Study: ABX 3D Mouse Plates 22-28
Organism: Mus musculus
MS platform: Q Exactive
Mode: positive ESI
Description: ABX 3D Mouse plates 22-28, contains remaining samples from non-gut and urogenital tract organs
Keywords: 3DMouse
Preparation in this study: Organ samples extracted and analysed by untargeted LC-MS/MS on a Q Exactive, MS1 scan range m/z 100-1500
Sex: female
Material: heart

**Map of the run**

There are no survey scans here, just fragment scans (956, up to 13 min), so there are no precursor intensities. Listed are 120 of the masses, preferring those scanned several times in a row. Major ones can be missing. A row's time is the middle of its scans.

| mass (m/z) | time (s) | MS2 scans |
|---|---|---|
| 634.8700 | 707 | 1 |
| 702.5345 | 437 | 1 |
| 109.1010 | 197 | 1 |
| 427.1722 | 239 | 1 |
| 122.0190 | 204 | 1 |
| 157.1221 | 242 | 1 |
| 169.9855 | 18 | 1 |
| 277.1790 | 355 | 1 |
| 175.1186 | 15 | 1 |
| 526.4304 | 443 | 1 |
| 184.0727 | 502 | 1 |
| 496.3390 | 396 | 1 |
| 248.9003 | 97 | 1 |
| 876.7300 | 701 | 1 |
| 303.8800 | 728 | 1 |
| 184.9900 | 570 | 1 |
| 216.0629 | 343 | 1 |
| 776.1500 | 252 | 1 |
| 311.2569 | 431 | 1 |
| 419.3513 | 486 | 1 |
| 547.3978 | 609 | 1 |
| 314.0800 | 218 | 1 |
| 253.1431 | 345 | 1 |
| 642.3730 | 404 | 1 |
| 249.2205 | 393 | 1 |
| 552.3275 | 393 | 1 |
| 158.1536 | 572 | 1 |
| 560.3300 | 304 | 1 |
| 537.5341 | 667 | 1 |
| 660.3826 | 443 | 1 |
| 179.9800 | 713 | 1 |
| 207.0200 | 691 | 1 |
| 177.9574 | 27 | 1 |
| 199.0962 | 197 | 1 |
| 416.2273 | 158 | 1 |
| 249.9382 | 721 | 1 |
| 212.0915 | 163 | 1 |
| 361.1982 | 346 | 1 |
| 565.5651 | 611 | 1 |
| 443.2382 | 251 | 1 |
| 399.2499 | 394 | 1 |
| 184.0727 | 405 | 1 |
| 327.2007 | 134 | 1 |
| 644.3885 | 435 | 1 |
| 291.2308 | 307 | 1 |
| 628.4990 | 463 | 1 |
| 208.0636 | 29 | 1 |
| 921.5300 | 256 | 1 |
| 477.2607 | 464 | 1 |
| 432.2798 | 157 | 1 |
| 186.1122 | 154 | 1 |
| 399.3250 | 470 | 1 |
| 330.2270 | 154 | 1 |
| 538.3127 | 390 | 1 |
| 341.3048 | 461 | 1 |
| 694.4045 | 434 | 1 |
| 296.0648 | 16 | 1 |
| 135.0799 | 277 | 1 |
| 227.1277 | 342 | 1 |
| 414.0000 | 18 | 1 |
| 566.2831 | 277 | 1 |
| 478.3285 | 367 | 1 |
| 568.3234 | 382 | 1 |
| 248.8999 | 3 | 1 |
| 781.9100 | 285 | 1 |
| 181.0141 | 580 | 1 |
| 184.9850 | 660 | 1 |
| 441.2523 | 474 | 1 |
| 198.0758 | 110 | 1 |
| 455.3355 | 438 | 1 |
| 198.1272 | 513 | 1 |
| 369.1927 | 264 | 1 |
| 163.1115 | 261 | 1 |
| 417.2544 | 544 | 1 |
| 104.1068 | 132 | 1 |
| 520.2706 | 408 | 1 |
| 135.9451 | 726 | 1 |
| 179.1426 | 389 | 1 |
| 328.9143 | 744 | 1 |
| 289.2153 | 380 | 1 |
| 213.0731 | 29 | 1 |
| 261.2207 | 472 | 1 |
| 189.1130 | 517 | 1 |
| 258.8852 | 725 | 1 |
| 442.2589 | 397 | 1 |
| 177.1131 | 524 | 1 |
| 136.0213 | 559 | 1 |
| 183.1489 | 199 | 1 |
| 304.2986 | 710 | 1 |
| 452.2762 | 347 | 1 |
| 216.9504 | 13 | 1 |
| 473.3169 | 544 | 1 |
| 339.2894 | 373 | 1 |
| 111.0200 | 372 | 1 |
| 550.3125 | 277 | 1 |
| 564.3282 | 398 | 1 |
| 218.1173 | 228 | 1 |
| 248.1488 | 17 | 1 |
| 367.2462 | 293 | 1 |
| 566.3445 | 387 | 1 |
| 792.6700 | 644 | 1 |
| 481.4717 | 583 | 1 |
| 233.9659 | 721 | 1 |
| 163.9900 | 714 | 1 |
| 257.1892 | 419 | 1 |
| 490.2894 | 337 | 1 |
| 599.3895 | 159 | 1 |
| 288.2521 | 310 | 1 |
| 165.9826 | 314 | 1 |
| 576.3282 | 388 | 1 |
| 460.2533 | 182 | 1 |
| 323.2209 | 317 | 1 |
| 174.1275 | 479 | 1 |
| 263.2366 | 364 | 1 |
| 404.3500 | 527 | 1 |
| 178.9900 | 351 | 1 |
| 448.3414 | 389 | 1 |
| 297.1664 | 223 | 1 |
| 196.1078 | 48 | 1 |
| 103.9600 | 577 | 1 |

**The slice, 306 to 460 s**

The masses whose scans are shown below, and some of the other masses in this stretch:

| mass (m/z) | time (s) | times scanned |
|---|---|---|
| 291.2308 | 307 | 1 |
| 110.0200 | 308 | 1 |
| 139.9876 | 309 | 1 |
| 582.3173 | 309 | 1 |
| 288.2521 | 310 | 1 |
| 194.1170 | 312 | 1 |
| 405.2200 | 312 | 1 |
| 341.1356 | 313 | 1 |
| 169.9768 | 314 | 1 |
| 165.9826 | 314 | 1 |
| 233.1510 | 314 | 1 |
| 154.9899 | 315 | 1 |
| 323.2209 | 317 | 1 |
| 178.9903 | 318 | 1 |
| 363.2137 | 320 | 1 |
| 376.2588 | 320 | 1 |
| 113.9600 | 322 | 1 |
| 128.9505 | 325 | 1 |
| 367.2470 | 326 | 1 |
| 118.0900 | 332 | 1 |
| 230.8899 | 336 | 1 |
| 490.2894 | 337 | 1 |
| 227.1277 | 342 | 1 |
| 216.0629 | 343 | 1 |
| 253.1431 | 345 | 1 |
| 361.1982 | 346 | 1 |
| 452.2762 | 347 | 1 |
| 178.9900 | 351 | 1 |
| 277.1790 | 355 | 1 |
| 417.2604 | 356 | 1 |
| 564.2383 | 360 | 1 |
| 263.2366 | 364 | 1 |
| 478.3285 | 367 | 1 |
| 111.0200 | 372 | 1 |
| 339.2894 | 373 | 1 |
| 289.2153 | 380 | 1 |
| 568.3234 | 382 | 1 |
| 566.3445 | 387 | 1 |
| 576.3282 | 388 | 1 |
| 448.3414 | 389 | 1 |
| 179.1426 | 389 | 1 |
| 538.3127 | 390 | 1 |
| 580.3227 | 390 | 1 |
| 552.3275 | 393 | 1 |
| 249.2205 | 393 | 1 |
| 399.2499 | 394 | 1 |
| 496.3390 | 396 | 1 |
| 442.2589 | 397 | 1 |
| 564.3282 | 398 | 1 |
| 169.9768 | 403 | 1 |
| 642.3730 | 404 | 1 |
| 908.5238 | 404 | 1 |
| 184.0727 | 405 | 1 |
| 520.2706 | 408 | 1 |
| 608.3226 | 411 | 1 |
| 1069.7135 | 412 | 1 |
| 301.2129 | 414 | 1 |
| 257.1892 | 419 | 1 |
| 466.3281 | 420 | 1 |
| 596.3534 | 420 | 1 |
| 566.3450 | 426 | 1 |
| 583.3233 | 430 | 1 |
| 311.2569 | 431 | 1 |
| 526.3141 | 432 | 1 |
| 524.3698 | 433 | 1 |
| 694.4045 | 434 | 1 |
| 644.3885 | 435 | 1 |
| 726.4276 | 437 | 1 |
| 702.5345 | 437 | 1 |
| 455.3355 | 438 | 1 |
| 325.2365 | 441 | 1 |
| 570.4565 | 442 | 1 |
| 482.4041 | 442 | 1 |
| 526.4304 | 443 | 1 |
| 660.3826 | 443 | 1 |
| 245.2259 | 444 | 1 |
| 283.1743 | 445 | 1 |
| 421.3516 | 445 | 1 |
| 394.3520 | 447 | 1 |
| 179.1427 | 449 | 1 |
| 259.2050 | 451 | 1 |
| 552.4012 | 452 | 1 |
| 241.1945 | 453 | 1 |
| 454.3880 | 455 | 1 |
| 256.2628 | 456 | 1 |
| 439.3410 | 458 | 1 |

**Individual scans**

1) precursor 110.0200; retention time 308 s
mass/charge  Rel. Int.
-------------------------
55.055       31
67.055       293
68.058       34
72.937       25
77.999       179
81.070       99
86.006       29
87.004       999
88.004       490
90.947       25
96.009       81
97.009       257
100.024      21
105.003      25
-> Likely inorganic or metal-containing ion.

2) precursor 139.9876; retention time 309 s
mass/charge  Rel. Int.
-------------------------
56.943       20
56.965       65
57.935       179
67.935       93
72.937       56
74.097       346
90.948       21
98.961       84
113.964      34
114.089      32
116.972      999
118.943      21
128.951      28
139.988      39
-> Likely inorganic or metal-containing ion.

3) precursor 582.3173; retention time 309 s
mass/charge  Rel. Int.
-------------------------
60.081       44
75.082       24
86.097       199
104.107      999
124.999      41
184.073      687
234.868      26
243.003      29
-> Tentative composition C30H49NO8P+. Class: Glycerophospholipids.
Peaks: 184.073 C5H15NO4P+ | 124.999 C2H6O4P+ | 104.107 C5H14NO+ | 86.097 C5H12N+ | 60.081 C3H10N+

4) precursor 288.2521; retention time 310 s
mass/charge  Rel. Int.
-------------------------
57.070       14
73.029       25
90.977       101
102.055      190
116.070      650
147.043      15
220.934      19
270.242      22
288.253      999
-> Likely 2-(dodecylamino)-3-hydroxybutanoic acid, CCCCCCCCCCCCNC(C(=O)O)C(C)O or a close isomer (C16H33NO3, [M+H]+).
Peaks: 288.253 C16H34NO3+ (precursor) | 116.070 C5H10NO2+ | 102.055 C4H8NO2+
Chance of each structure for C16H33NO3 [M+H]+: 2-(dodecylamino)-3-hydroxybutanoic acid, CCCCCCCCCCCCNC(C(=O)O)C(C)O 35% | 3-[2-hydroxydodecyl(methyl)amino]propanoic acid, CCCCCCCCCCC(O)CN(C)CCC(=O)O 6% | something else 59%

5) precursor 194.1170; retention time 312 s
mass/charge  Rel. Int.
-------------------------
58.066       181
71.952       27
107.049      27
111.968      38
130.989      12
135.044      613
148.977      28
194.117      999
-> [M]+ of C11H16NO2; best candidate, uncertain: (4-carboxyphenyl)methyl-trimethylazanium, C[N+](C)(C)Cc1ccc(C(=O)O)cc1.
Peaks: 194.117 C11H16NO2+ (precursor) | 135.044 C8H7O2+ | 107.049 C7H7O+ | 58.066 C3H8N+
Chance of each structure for C11H16NO2 [M]+: (4-carboxyphenyl)methyl-trimethylazanium, C[N+](C)(C)Cc1ccc(C(=O)O)cc1 57% | (3-carboxyphenyl)methyl-trimethylazanium, C[N+](C)(C)Cc1cccc(C(=O)O)c1 6% | something else 37%

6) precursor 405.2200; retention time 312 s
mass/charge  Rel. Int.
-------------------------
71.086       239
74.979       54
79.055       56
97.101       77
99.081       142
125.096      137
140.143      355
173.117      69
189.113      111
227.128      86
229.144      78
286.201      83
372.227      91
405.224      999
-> By mass alone: 173.117 C9H17O3+, 140.143 C9H18N+, 125.096 C8H13O+, 99.081 C6H11O+, 97.101 C7H13+, 79.055 C6H7+, 71.086 C5H11+. Formula: undetermined. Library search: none.

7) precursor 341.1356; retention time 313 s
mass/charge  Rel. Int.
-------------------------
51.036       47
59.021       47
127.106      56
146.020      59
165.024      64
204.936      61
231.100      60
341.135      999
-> Ion formula C18H22NaO5+; adduct and structure open. Another ion of the same compound would help confirm this.

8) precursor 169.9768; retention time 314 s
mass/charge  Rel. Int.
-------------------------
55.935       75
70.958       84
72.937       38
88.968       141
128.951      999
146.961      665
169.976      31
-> Likely inorganic or metal-containing ion.

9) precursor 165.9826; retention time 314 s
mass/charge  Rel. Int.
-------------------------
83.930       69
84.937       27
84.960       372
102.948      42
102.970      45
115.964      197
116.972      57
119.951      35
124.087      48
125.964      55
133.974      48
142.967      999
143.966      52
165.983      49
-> Likely inorganic or metal-containing ion.

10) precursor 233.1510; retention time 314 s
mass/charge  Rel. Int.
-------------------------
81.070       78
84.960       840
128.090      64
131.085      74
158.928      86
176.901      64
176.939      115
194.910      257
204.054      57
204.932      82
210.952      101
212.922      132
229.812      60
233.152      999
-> Ion formula C13H22NaO2+; adduct and structure open. Another ion of the same compound would help confirm this. Some main peaks are unassigned, so the spectrum may be mixed.

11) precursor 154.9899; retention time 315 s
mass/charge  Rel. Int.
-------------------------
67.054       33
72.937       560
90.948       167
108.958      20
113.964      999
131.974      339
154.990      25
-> Likely inorganic or metal-containing ion.

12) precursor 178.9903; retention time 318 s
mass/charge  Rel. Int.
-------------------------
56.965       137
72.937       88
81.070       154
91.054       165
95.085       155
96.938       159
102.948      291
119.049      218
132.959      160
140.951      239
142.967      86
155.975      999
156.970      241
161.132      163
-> Likely inorganic or metal-containing ion.

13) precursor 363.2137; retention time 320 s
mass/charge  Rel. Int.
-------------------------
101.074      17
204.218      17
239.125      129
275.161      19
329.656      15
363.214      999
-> Tentative composition C19H32NaO5+. This scan alone may not settle the call.
Peaks: 363.214 C19H32NaO5+ (precursor) | 275.161 C15H24NaO3+ | 239.125 C11H20NaO4+
Chance of each structure for C19H32O5 [M+Na]+: CCCC(=O)OCC1(CO)CC(=CCC(C(C)C)C(C)C)C(=O)O1 15% | something else 85%

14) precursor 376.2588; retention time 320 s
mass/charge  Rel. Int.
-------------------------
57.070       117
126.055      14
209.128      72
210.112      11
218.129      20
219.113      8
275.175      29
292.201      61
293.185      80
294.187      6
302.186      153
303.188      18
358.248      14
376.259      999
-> [M+H]+ of C21H33N3O3, probably CC(C)(C)C(=O)Nc1cc(NC(=O)C(C)(C)C)cc(NC(=O)C(C)(C)C)c1. Class: Benzene and substituted derivatives.
Peaks: 376.259 C21H34N3O3+ (precursor) | 358.248 C21H32N3O2+ | 302.186 C17H24N3O2+ | 293.185 C16H25N2O3+ | 292.201 C16H26N3O2+ (piece *Nc1cc(NC(=O)C(C)(C)C)cc(NC(=O)C(C)(C)C)c1) | 275.175 C16H23N2O2+ (piece *c1cc(NC(=O)C(C)(C)C)cc(NC(=O)C(C)(C)C)c1) | 219.113 C12H15N2O2+ | 218.129 C12H16N3O+ | 210.112 C11H16NO3+ | 209.128 C11H17N2O2+ | 126.055 C6H8NO2+ | 57.070 C4H9+ (piece *C(C)(C)C)
Chance of each structure for C21H33N3O3 [M+H]+: CC(C)(C)C(=O)Nc1cc(NC(=O)C(C)(C)C)cc(NC(=O)C(C)(C)C)c1 76% | something else 24%

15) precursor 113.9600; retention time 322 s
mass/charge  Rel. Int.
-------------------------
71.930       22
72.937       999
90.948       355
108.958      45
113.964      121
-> Likely inorganic or metal-containing ion.

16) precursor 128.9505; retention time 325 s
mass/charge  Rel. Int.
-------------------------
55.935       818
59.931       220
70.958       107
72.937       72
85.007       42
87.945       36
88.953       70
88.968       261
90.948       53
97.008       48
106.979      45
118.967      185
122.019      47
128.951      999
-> Likely inorganic or metal-containing ion.

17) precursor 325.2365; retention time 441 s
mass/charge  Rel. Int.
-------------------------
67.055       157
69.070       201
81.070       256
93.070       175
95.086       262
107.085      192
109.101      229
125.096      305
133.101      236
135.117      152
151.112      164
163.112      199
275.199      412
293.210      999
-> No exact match. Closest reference: FA 18:2;O3 ([M+H-H2O]+ 311.2217), shifted by +14.0157 (+CH2). That gives C19H33O4+. The formula is firmer than the structure.
Peaks: 293.210 C18H29O3+ | 275.199 C18H27O2+ | 163.112 C11H15O+ | 151.112 C10H15O+ | 135.117 C10H15+ | 133.101 C10H13+ | 125.096 C8H13O+ | 109.101 C8H13+ | 107.085 C8H11+ | 95.086 C7H11+ | 93.070 C7H9+ | 81.070 C6H9+ | 69.070 C5H9+ | 67.055 C5H7+

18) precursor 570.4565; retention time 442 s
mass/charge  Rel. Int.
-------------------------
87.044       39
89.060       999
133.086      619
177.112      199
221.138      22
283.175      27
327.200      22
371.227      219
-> Likely formula C29H60O9 ([M+NH4]+, ion C29H64NO9+).
Peaks: 371.227 C16H35O9+ | 177.112 C8H17O4+ | 133.086 C6H13O3+ | 89.060 C4H9O2+
Chance of each structure for C29H60O9 [M+NH4]+: CCCCCCCCCCCC(C)OCCOCCOCCOCCOCCOCCOCCOCCO 26% | CCCCCCCCCCCCCOCCOCCOCCOCCOCCOCCOCCOCCO 14% | CCCCCCCCCCC(CC)OCCOCCOCCOCCOCCOCCOCCOCCO (in silico) 4% | CCCCCCC(CCCCCC)OCCOCCOCCOCCOCCOCCOCCOCCO (in silico) 3% | something else 53%

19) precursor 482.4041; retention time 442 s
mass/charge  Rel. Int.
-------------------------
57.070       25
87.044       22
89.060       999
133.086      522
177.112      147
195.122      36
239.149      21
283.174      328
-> Likely formula C25H52O7 ([M+NH4]+, ion C25H56NO7+).
Peaks: 283.174 C12H27O7+
Chance of each structure for C25H52O7 [M+NH4]+: CCCCCCCCCCCCCOCCOCCOCCOCCOCCOCCO 28% | CCCCCCCCCCCC(C)OCCOCCOCCOCCOCCOCCO (in silico) 6% | something else 66%

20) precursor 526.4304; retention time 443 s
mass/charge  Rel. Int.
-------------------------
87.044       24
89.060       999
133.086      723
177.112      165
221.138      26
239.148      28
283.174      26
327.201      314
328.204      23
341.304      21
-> Likely formula C27H56O8 ([M+NH4]+, ion C27H60NO8+).
Peaks: 327.201 C14H31O8+
Chance of each structure for C27H56O8 [M+NH4]+: CCCCCCCCCCCCCOCCOCCOCCOCCOCCOCCOCCO 19% | CCCCCCCCCCCC(C)OCCOCCOCCOCCOCCOCCOCCO (in silico) 10% | something else 71%

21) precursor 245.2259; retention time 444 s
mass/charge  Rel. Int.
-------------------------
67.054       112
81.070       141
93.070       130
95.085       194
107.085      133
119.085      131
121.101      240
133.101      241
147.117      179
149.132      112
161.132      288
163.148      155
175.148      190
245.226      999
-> Ion formula C18H29+; adduct and structure open.
Peaks: 245.226 C18H29+ (precursor) | 175.148 C13H19+ | 163.148 C12H19+ | 161.132 C12H17+ | 149.132 C11H17+ | 147.117 C11H15+ | 133.101 C10H13+ | 121.101 C9H13+ | 119.085 C9H11+ | 107.085 C8H11+ | 95.085 C7H11+ | 93.070 C7H9+ | 81.070 C6H9+ | 67.054 C5H7+

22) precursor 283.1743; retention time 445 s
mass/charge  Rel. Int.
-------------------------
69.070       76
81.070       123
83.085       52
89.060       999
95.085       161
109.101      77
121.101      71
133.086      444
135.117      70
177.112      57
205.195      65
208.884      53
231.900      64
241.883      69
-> Ion formula C12H27O7+; adduct and structure open. Possibly formed in the source.
Peaks: 177.112 C8H17O4+ | 135.117 C10H15+ | 133.086 C6H13O3+ | 121.101 C9H13+ | 109.101 C8H13+ | 95.085 C7H11+ | 89.060 C4H9O2+ | 83.085 C6H11+ | 81.070 C6H9+ | 69.070 C5H9+

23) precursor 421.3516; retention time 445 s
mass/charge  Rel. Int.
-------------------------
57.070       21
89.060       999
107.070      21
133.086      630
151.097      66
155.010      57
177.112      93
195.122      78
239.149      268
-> Likely formula C23H48O6 ([M+H]+, ion C23H49O6+).
Peaks: 239.149 C10H23O6+ | 195.122 C8H19O5+ | 151.097 C6H15O4+
Chance of each structure for C23H48O6 [M+H]+: 2-[2-[2-[2-(2-tridecoxyethoxy)ethoxy]ethoxy]ethoxy]ethanol, CCCCCCCCCCCCCOCCOCCOCCOCCOCCO 12% | CCCCCCCCCCCC(C)OCCOCCOCCOCCOCCO (in silico) 3% | something else 85%

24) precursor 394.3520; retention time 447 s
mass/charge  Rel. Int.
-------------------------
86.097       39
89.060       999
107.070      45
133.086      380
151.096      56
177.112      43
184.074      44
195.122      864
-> Likely formula C21H44O5 ([M+NH4]+, ion C21H48NO5+).
Peaks: 195.122 C8H19O5+ | 151.096 C6H15O4+ | 107.070 C4H11O3+
Chance of each structure for C21H44O5 [M+NH4]+: 2-[2-[2-(2-tridecoxyethoxy)ethoxy]ethoxy]ethanol, CCCCCCCCCCCCCOCCOCCOCCOCCO 13% | 2-[2-[2-(2-tridecan-7-yloxyethoxy)ethoxy]ethoxy]ethanol, CCCCCCC(CCCCCC)OCCOCCOCCOCCO 6% | CCCCCCCCCCCC(C)OCCOCCOCCOCCO (in silico) 4% | something else 77%

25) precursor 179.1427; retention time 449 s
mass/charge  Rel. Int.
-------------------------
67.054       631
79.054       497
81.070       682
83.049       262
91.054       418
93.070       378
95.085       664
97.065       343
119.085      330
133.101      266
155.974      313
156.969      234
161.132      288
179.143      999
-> Ion formula C12H19O+; adduct and structure open.
Peaks: 179.143 C12H19O+ (precursor) | 161.132 C12H17+ | 133.101 C10H13+ | 119.085 C9H11+ | 97.065 C6H9O+ | 95.085 C7H11+ | 93.070 C7H9+ | 91.054 C7H7+ | 83.049 C5H7O+ | 81.070 C6H9+ | 79.054 C6H7+ | 67.054 C5H7+

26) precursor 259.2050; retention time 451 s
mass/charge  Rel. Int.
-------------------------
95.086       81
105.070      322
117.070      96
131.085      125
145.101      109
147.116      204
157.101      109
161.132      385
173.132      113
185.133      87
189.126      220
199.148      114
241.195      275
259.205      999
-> Ion formula C18H27O+; adduct and structure open.
Peaks: 259.205 C18H27O+ (precursor) | 241.195 C18H25+ | 199.148 C15H19+ | 189.126 C13H17O+ | 185.133 C14H17+ | 173.132 C13H17+ | 161.132 C12H17+ | 157.101 C12H13+ | 147.116 C11H15+ | 145.101 C11H13+ | 131.085 C10H11+ | 117.070 C9H9+ | 105.070 C8H9+ | 95.086 C7H11+

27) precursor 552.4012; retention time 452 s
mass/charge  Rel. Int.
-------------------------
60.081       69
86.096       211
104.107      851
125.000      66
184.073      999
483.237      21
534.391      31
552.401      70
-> LPC 20:0, C28H58NO7P, [M+H]+; lysophosphatidylcholine by its class-specific fragments.
Peaks: 552.401 C28H59NO7P+ (precursor) | 184.073 C5H15NO4P+ | 125.000 C2H6O4P+ | 104.107 C5H14NO+ | 86.096 C5H12N+ | 60.081 C3H10N+

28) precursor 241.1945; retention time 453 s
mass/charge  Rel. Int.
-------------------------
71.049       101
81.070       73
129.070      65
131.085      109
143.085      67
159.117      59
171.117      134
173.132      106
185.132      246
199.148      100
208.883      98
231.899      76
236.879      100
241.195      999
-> Ion formula C18H25+; adduct and structure open.
Peaks: 241.195 C18H25+ (precursor) | 199.148 C15H19+ | 185.132 C14H17+ | 173.132 C13H17+ | 171.117 C13H15+ | 159.117 C12H15+ | 143.085 C11H11+ | 131.085 C10H11+ | 129.070 C10H9+ | 81.070 C6H9+

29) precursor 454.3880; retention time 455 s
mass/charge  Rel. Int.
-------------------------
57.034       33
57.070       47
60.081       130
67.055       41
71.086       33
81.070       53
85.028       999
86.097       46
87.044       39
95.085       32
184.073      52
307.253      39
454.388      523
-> Ion formula C27H52NO4+; adduct and structure open.
Peaks: 454.388 C27H52NO4+ (precursor) | 86.097 C5H12N+ | 85.028 C4H5O2+ | 81.070 C6H9+ | 67.055 C5H7+ | 60.081 C3H10N+ | 57.070 C4H9+

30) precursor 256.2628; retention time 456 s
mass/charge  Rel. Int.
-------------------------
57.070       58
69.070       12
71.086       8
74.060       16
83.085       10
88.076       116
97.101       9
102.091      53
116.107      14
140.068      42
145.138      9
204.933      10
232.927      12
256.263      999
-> [M+H]+ of C16H33NO: Palmitamide, CCCCCCCCCCCCCCCC(N)=O, or an isomer much like it.
Peaks: 256.263 C16H34NO+ (precursor) | 116.107 C6H14NO+ | 102.091 C5H12NO+ | 97.101 C7H13+ | 88.076 C4H10NO+ | 83.085 C6H11+ | 74.060 C3H8NO+ | 71.086 C5H11+ | 69.070 C5H9+ | 57.070 C4H9+

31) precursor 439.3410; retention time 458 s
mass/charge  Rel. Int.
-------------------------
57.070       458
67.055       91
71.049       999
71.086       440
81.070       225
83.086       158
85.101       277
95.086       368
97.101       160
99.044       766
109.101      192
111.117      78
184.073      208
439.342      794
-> Ion formula C26H47O5+; adduct and structure open.
Peaks: 439.342 C26H47O5+ (precursor) | 111.117 C8H15+ | 109.101 C8H13+ | 99.044 C5H7O2+ | 97.101 C7H13+ | 95.086 C7H11+ | 85.101 C6H13+ | 83.086 C6H11+ | 81.070 C6H9+ | 71.086 C5H11+ | 71.049 C4H7O+ | 67.055 C5H7+ | 57.070 C4H9+

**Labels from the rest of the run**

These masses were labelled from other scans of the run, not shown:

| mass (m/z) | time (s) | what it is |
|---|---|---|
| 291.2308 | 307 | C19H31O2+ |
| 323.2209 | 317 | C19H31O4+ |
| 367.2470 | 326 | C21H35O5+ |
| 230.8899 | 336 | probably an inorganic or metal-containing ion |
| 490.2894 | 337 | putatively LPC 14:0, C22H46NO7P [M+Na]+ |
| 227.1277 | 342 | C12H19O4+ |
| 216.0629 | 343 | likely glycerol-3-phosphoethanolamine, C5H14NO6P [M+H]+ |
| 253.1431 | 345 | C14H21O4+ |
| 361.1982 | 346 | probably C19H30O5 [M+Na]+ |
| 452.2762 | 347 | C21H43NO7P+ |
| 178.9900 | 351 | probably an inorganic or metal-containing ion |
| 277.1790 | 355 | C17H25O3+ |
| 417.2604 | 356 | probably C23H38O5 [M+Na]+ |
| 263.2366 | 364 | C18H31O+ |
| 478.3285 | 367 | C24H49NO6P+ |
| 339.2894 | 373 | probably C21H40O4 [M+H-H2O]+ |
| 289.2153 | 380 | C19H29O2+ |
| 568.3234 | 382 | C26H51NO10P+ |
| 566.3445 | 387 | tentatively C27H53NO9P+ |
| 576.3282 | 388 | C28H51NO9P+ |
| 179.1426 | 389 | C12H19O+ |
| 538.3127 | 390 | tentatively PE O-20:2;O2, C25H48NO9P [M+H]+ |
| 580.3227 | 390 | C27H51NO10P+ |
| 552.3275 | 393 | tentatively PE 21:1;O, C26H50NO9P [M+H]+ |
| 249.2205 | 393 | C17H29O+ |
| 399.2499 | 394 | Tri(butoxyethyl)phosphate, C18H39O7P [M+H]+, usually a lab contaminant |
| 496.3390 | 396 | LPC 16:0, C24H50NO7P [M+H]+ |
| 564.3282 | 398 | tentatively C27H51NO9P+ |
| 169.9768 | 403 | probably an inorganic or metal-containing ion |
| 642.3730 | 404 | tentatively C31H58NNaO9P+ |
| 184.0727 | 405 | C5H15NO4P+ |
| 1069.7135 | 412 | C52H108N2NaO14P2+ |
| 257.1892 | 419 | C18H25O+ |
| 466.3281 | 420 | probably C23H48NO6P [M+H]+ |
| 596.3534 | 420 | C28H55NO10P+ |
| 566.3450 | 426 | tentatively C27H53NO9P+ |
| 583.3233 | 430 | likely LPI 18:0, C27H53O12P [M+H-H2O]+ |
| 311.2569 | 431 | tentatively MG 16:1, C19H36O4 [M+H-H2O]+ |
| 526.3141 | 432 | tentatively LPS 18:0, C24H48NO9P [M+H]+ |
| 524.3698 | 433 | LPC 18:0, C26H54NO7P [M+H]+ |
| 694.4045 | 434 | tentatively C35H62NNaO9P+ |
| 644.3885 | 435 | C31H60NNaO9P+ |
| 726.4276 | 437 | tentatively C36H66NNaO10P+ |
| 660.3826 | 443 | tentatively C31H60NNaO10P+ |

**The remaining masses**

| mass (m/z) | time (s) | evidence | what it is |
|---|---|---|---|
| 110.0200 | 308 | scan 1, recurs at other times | probably an inorganic or metal-containing ion (perhaps background, or a peak's tail) |
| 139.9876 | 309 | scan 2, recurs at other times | probably an inorganic or metal-containing ion (perhaps background, or a peak's tail) |
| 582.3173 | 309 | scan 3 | tentatively C30H49NO8P+ |
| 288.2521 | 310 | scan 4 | likely 2-(dodecylamino)-3-hydroxybutanoic acid or an isomer, C16H33NO3 [M+H]+ |
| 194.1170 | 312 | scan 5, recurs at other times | tentatively (4-carboxyphenyl)methyl-trimethylazanium, C11H16NO2 [M]+, usually a lab contaminant (perhaps background, or a peak's tail) |
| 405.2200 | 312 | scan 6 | unlabelled |
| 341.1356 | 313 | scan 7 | probably C18H22NaO5+ |
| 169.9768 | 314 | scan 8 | probably an inorganic or metal-containing ion |
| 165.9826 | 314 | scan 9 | probably an inorganic or metal-containing ion |
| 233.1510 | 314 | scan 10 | probably C13H22NaO2+ (the spectrum may be mixed) |
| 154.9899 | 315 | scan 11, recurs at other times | probably an inorganic or metal-containing ion (perhaps background, or a peak's tail) |
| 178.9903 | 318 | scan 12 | probably an inorganic or metal-containing ion |
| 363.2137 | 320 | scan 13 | tentatively C19H32NaO5+ |
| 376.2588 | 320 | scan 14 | likely CC(C)(C)C(=O)Nc1cc(NC(=O)C(C)(C)C)cc(NC(=O)C(C)(C)C)c1, C21H33N3O3 [M+H]+, usually a lab contaminant |
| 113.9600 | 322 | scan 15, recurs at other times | probably an inorganic or metal-containing ion (perhaps background, or a peak's tail) |
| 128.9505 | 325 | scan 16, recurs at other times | probably an inorganic or metal-containing ion (perhaps background, or a peak's tail) |
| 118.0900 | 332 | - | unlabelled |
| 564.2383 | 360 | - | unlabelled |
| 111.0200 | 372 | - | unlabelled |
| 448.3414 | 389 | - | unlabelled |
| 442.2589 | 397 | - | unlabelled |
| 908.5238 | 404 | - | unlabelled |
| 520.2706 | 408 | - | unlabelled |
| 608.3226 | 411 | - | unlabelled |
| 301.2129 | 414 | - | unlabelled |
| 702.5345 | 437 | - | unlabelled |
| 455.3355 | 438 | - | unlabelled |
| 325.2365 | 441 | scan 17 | C19H33O4+ |
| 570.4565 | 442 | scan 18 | probably C29H60O9 [M+NH4]+, in a PEG-type series, so probably a contaminant |
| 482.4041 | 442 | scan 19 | probably C25H52O7 [M+NH4]+, in a PEG-type series, so probably a contaminant |
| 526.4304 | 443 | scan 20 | probably C27H56O8 [M+NH4]+, in a PEG-type series, so probably a contaminant |
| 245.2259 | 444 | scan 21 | C18H29+ |
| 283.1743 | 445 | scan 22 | C12H27O7+ |
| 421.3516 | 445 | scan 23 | probably C23H48O6 [M+H]+ |
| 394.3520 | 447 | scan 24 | probably C21H44O5 [M+NH4]+, in a PEG-type series, so probably a contaminant |
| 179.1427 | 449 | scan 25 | C12H19O+ |
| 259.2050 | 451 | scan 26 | C18H27O+ |
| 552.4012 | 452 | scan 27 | LPC 20:0, C28H58NO7P [M+H]+ |
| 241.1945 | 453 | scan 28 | C18H25+ |
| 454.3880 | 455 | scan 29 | C27H52NO4+ |
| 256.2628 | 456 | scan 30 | Palmitamide or an isomer, C16H33NO [M+H]+, usually a lab contaminant |
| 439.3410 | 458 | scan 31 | C26H47O5+ |